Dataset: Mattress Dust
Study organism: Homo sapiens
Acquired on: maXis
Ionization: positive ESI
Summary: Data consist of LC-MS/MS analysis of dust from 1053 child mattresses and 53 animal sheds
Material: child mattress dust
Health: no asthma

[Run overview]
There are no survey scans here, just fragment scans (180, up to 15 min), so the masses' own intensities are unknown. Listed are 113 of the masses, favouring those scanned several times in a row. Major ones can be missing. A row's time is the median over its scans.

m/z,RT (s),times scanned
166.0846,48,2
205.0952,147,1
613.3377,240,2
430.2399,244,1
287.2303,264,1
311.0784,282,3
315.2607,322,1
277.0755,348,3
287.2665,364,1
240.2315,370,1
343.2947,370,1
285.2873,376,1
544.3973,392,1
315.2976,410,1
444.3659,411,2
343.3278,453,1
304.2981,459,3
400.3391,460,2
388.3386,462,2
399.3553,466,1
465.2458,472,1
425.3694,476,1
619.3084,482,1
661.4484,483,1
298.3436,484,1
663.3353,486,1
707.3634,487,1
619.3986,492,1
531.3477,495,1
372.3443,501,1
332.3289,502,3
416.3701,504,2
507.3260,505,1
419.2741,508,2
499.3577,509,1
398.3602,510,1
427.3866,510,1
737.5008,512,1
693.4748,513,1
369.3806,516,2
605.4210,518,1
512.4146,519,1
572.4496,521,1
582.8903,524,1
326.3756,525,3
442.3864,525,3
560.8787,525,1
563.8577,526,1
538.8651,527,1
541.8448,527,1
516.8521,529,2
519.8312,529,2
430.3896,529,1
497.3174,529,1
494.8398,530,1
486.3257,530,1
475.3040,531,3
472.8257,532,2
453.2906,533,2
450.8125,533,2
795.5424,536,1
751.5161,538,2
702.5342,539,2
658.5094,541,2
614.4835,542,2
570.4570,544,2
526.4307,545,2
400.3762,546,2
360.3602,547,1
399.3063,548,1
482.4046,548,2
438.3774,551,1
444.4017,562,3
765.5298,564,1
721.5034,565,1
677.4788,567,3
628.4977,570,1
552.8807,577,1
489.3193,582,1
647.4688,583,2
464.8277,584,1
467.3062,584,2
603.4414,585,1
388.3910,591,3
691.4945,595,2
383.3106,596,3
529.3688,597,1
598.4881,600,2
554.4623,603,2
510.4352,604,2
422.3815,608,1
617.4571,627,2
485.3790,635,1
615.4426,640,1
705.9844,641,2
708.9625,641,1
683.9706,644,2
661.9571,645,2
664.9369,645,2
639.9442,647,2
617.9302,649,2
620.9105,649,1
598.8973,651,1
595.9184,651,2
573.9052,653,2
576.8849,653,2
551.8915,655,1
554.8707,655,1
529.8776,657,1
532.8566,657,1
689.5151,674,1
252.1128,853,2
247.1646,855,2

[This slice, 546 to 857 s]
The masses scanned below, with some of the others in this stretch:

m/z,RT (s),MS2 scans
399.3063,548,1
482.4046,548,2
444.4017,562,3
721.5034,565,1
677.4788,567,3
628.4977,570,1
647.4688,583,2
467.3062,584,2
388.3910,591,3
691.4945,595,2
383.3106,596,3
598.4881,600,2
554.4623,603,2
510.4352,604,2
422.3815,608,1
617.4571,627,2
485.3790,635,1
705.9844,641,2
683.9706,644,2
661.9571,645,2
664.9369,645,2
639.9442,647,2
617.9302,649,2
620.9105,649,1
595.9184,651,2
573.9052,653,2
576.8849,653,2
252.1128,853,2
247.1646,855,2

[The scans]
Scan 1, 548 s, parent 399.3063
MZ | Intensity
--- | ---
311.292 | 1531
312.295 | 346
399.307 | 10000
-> [M+Na]+ of C21H44O5; a weak lead is 2-[2-[2-(2-tridecan-7-yloxyethoxy)ethoxy]ethoxy]ethanol, CCCCCCC(CCCCCC)OCCOCCOCCOCCO or something close to it. This ion alone may not settle the call. Estimated probability 0.52.
Fragment ions:
- 311.292 C20H39O2+
- 399.307 C21H44NaO5+ (precursor)

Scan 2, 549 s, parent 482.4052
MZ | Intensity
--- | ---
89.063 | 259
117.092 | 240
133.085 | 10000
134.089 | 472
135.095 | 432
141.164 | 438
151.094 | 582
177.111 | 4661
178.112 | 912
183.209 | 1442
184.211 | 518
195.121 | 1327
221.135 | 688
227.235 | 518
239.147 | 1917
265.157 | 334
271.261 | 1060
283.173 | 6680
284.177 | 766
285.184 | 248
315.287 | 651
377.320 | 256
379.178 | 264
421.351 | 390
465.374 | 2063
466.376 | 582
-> Likely formula C25H52O7 ([M+NH4]+, ion C25H56NO7+). Estimated probability 0.87. Class: Organooxygen compounds.
Fragment ions:
- 141.164 C10H21+
- 183.209 C13H27+
- 195.121 C8H19O5+
- 227.235 C15H31O+
- 239.147 C10H23O6+
- 283.173 C12H27O7+
- 465.374 C25H53O7+
Candidates for C25H52O7 [M+NH4]+, with the chance of each:
- 24% CCCCCCCCCCCCCOCCOCCOCCOCCOCCOCCO
- 8% CCCCCCCCCCCC(C)OCCOCCOCCOCCOCCOCCO (in silico)
- 68% something else

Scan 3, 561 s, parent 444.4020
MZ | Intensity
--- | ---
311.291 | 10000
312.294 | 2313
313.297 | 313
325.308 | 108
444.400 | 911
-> Tentative composition C26H54NO4+. Estimated probability 0.68.
Fragment ions:
- 311.291 C20H39O2+
- 444.400 C26H54NO4+ (precursor)
Candidates for C26H54NO4 [M]+, with the chance of each:
- 11% CCCCCCCCCCCCCCCCCC(=O)OCC[N+](C)(C)CCOCCO (in silico)
- 89% something else

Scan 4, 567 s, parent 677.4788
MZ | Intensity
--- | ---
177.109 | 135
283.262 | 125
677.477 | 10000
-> Ion formula C34H70NaO11+; adduct and structure open. This ion alone may not settle the call.

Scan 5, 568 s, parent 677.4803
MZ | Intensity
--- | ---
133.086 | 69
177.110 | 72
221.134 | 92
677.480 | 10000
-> [M+Na]+ of C34H70O11; a weak lead is CCCCCCCCCCCCCCOCCOCCOCCOCCOCCOCCOCCOCCOCCOCCO or something close to it. This ion alone may not settle the call. Estimated probability 0.51.
Fragment ions:
- 133.086 C6H13O3+
- 221.134 C17H17+
- 677.480 C34H70NaO11+ (precursor)

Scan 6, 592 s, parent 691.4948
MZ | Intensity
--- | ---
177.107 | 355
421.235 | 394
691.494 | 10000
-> Tentative composition C35H72NaO11+. A better scan would help confirm this.

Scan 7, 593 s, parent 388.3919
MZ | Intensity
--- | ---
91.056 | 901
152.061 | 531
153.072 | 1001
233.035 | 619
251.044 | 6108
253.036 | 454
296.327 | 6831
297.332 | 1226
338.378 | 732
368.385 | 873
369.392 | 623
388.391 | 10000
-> Ion formula C27H50N+; adduct and structure open. A better scan would help confirm this. Some main peaks are unassigned, so the spectrum may be mixed.

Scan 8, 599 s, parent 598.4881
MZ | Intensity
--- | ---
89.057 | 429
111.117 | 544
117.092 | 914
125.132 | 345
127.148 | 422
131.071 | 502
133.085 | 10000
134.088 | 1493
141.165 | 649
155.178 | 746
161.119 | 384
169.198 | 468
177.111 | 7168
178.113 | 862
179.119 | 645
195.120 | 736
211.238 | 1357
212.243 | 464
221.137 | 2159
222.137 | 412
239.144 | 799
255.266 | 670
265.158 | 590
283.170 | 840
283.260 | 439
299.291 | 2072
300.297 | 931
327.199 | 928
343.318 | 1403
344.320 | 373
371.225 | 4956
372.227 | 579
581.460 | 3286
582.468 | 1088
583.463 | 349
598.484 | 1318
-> [M+NH4]+ of C31H64O9; a weak lead is CCCCCCCCCCCCCCCOCCOCCOCCOCCOCCOCCOCCOCCO or something close to it. Estimated probability 0.51.
Fragment ions:
- 111.117 C8H15+
- 117.092 C6H13O2+
- 127.148 C9H19+
- 131.071 C6H11O3+
- 141.165 C10H21+
- 155.178 C11H23+
- 239.144 C17H19O+
- 255.266 C17H35O+
- 283.260 C18H35O2+
- 371.225 C16H35O9+
- 581.460 C31H65O9+
- 598.484 C31H68NO9+ (precursor)
Candidates for C31H64O9 [M+NH4]+, with the chance of each:
- 41% CCCCCCCCCCCCCCCOCCOCCOCCOCCOCCOCCOCCOCCO
- 59% something else

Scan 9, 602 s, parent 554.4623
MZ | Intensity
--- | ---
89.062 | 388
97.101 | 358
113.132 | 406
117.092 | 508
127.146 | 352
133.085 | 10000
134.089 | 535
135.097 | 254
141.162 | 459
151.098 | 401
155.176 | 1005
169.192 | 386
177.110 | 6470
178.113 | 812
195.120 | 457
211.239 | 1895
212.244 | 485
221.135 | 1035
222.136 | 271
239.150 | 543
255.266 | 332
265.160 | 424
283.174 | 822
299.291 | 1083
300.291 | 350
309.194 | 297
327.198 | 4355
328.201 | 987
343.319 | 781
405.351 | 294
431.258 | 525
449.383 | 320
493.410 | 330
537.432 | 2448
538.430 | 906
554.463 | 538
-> [M+NH4]+ of C29H60O8; a weak lead is CCCCCCCCCCCCCCCOCCOCCOCCOCCOCCOCCOCCO or something close to it. Estimated probability 0.54.
Fragment ions:
- 113.132 C8H17+
- 117.092 C6H13O2+
- 141.162 C10H21+
- 151.098 C6H15O4+
- 239.150 C10H23O6+
- 283.174 C12H27O7+
- 299.291 C19H39O2+
- 327.198 C14H31O8+
- 537.432 C29H61O8+
- 538.430 C28H60NO8+
- 554.463 C29H64NO8+ (precursor)

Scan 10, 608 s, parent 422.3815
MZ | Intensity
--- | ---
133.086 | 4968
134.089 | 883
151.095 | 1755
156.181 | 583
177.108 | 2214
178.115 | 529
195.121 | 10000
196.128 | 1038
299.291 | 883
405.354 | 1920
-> [M+NH4]+ of C23H48O5; a weak lead is 2-[2-[2-(2-pentadecoxyethoxy)ethoxy]ethoxy]ethanol, CCCCCCCCCCCCCCCOCCOCCOCCOCCO or something close to it. Estimated probability 0.68.
Fragment ions:
- 151.095 C6H15O4+
- 195.121 C8H19O5+
- 405.354 C23H49O5+

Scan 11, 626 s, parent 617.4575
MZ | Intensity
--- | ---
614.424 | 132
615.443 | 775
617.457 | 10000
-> Ion formula C32H66NaO9+; adduct and structure open. This ion alone may not settle the call.

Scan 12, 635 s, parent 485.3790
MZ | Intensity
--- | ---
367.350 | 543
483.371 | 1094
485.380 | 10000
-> Tentative composition C26H54NaO6+. This ion alone may not settle the call.

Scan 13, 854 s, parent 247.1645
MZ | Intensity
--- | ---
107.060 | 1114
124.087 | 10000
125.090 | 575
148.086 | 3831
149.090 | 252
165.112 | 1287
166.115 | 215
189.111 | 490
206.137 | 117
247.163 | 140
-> Tentative composition C12H19N6+. Estimated probability 0.74.
Fragment ions:
- 107.060 C6H7N2+
- 124.087 C6H10N3+
- 148.086 C8H10N3+
- 165.112 C8H13N4+

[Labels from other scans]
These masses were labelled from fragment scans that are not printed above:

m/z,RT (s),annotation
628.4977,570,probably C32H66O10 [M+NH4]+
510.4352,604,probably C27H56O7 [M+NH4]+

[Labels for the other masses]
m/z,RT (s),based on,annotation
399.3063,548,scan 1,"tentatively 2-[2-[2-(2-tridecan-7-yloxyethoxy)ethoxy]ethoxy]ethanol or an isomer, C21H44O5 [M+Na]+, usually a lab contaminant"
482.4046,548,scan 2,"probably C25H52O7 [M+NH4]+, in a PEG-type series, so probably a contaminant"
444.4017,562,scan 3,tentatively C26H54NO4+
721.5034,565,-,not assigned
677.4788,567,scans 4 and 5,"tentatively CCCCCCCCCCCCCCOCCOCCOCCOCCOCCOCCOCCOCCOCCOCCO or an isomer, C34H70O11 [M+Na]+, usually a lab contaminant"
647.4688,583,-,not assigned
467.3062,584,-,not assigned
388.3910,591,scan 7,probably C27H50N+ (the spectrum may be mixed)
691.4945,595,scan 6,tentatively C35H72NaO11+
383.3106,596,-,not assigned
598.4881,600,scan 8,"tentatively CCCCCCCCCCCCCCCOCCOCCOCCOCCOCCOCCOCCOCCO or an isomer, C31H64O9 [M+NH4]+, usually a lab contaminant"
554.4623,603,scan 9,"tentatively CCCCCCCCCCCCCCCOCCOCCOCCOCCOCCOCCOCCO or an isomer, C29H60O8 [M+NH4]+, usually a lab contaminant"
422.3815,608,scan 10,"tentatively 2-[2-[2-(2-pentadecoxyethoxy)ethoxy]ethoxy]ethanol or an isomer, C23H48O5 [M+NH4]+, usually a lab contaminant"
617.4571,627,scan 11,probably C32H66NaO9+
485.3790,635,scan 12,tentatively C26H54NaO6+
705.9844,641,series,"likely a PEG-type polymer or detergent, in a series 44.026 Da apart in neutral mass"
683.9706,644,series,"likely a PEG-type polymer or detergent, in a series 44.026 Da apart in neutral mass"
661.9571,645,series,"likely a PEG-type polymer or detergent, in a series 44.026 Da apart in neutral mass"
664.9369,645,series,"likely a PEG-type polymer or detergent, in a series 44.026 Da apart in neutral mass"
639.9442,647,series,"likely a PEG-type polymer or detergent, in a series 44.026 Da apart in neutral mass"
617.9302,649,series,"likely a PEG-type polymer or detergent, in a series 44.026 Da apart in neutral mass"
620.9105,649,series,"likely a PEG-type polymer or detergent, in a series 44.026 Da apart in neutral mass"
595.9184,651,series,"likely a PEG-type polymer or detergent, in a series 44.026 Da apart in neutral mass"
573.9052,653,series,"likely a PEG-type polymer or detergent, in a series 44.026 Da apart in neutral mass"
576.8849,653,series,"likely a PEG-type polymer or detergent, in a series 44.026 Da apart in neutral mass"
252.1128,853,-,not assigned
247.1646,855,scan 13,tentatively C12H19N6+